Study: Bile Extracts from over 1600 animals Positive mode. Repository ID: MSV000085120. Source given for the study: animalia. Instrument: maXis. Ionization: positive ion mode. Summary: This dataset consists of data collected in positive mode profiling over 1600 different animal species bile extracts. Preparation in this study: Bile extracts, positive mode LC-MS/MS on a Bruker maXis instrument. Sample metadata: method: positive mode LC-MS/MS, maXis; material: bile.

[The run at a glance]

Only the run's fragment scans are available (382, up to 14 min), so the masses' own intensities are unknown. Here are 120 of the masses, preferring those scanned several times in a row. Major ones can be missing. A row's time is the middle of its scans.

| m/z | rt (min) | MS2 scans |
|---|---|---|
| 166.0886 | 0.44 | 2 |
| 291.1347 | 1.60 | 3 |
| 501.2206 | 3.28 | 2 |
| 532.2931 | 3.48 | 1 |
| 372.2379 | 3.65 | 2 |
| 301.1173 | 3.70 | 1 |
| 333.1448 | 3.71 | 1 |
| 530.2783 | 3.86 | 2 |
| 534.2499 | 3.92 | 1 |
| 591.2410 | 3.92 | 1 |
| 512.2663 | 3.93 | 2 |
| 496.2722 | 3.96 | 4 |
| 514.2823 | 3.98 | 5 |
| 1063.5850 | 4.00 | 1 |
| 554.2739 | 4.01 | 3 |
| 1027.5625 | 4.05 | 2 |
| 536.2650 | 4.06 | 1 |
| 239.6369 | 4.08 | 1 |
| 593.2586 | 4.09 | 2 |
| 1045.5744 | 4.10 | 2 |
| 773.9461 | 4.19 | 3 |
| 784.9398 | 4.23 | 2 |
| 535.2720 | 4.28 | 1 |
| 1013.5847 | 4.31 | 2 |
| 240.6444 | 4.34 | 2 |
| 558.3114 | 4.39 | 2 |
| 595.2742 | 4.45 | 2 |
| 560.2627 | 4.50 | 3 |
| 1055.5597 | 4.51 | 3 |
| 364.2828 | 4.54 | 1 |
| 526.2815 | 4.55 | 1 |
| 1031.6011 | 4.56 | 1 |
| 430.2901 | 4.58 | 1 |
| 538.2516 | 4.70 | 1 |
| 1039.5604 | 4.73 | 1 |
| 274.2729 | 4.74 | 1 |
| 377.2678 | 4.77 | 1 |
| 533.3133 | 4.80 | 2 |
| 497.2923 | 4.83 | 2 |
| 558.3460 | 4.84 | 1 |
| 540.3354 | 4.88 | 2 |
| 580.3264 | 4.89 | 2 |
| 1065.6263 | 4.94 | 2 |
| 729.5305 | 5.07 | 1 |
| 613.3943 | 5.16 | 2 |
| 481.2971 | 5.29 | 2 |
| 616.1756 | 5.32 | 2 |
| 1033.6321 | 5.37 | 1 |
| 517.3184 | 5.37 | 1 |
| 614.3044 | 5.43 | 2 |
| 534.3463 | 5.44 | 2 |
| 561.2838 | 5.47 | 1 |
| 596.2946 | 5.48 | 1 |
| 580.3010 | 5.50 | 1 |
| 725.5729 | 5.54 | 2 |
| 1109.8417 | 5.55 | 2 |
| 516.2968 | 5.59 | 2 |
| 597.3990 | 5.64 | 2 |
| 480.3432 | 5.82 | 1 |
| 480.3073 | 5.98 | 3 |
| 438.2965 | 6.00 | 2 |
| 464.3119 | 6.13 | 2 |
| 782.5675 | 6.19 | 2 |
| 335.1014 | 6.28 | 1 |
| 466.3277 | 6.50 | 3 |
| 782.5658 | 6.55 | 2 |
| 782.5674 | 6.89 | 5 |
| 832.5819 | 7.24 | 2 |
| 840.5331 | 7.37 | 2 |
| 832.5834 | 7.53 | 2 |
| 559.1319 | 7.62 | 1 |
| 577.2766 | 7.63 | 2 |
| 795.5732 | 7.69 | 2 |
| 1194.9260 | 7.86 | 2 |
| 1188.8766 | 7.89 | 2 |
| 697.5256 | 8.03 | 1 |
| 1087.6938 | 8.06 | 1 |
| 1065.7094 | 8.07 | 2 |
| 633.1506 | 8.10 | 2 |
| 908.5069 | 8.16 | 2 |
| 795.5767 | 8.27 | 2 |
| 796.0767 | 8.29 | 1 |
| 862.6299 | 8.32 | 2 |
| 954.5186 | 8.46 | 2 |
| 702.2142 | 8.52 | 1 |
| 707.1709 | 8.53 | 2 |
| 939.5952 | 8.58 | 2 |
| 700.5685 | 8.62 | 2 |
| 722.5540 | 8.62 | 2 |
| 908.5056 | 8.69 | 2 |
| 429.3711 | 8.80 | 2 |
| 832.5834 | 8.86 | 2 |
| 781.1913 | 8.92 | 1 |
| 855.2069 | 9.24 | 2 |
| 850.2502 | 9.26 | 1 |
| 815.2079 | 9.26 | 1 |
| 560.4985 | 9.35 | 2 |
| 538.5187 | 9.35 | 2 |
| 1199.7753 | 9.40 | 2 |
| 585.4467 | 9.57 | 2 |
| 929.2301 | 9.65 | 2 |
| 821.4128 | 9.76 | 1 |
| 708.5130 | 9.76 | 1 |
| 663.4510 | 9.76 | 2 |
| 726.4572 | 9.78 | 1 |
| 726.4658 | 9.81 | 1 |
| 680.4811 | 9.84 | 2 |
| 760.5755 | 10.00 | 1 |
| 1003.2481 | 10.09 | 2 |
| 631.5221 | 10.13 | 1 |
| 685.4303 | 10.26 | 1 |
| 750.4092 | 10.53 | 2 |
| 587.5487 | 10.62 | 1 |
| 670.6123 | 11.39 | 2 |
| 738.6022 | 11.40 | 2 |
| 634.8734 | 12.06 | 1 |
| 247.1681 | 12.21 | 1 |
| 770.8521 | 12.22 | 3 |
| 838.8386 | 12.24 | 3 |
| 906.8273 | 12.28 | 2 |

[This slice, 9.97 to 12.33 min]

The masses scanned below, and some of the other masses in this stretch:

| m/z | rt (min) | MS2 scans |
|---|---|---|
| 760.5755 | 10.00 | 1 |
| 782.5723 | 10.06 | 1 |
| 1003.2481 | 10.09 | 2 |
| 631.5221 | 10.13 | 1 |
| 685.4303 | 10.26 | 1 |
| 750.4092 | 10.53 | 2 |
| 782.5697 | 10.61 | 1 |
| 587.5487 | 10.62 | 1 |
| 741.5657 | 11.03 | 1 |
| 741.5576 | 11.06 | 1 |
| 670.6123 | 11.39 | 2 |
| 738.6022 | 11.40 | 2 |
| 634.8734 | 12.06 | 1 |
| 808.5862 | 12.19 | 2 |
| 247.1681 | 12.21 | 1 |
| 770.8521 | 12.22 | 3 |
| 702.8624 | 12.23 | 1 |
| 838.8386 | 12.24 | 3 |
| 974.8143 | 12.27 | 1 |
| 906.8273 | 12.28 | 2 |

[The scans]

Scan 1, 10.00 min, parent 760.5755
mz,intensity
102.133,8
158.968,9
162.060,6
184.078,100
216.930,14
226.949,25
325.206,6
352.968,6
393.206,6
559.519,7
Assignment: Ion formula C42H83NO8P+; adduct and structure open. This scan alone may not settle the call. Some main peaks are unassigned, so the spectrum may be mixed.

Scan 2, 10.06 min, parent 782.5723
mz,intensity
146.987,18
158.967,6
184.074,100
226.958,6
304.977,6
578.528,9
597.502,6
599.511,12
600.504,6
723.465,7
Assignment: Ion formula C42H82NNaO8P+; adduct and structure open. Class: Glycerophospholipids. This scan alone may not settle the call.
Annotated peaks:
  600.504 C33H72NNaO4P+

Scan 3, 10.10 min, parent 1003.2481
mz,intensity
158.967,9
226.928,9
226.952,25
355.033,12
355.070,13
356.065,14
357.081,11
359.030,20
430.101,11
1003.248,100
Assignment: Likely siloxane background ion. This scan alone may not settle the call.

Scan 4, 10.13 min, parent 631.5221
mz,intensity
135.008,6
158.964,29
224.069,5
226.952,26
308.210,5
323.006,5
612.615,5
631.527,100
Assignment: Likely inorganic or metal-containing ion. This scan alone may not settle the call.

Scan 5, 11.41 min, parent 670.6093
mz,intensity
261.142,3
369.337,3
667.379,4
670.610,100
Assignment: Best ion formula, uncertain: C44H80NO3+. This scan alone may not settle the call.

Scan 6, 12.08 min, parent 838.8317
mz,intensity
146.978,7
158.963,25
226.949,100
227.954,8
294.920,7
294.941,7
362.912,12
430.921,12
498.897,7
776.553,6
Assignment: Likely salt cluster ion: C12H8O20F6Na11+. This scan alone may not settle the call.

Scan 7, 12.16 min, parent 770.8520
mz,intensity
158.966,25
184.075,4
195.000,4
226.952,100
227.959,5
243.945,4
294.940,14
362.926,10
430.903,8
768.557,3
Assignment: Likely salt cluster ion.

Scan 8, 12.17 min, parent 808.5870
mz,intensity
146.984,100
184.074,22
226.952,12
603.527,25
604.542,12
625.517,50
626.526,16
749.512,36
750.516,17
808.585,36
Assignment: Ion formula C44H84NNaO8P+; adduct and structure open. Class: Glycerophospholipids.
Annotated peaks:
  146.984 C4H4O4P+
  749.512 C41H75NaO8P+ (C3H9N lost)
  808.585 C44H84NNaO8P+ precursor

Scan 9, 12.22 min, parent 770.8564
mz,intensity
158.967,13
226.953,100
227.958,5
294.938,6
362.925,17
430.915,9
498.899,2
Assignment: Likely salt cluster ion. This scan alone may not settle the call.

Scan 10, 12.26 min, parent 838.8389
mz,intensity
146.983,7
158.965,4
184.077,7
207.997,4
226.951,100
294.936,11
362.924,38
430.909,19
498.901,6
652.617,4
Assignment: Likely salt cluster ion.

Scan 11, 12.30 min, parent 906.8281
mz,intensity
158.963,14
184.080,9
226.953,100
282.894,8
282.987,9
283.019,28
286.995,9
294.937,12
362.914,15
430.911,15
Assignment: Likely salt cluster ion. This scan alone may not settle the call.

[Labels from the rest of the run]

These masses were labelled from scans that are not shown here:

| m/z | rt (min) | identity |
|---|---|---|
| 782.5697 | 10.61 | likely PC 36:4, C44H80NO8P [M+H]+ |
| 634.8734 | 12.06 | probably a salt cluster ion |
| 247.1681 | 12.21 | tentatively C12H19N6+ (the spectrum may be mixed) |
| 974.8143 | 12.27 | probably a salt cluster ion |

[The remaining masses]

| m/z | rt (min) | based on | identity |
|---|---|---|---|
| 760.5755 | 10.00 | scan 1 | probably C42H83NO8P+ (the spectrum may be mixed) |
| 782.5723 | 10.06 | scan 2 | probably C42H82NNaO8P+ |
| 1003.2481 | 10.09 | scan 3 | probably a siloxane background ion |
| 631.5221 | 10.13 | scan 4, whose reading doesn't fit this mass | unknown |
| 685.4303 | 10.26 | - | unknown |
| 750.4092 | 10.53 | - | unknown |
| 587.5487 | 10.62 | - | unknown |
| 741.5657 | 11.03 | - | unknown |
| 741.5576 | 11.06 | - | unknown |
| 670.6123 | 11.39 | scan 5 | tentatively C44H80NO3+ |
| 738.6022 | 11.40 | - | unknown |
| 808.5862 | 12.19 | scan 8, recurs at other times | C44H84NNaO8P+ (perhaps background, or a peak's tail) |
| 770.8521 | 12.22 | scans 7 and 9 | probably a salt cluster ion |
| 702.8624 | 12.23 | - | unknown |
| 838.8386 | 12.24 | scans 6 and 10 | probably a salt cluster ion |
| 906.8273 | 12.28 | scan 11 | probably a salt cluster ion |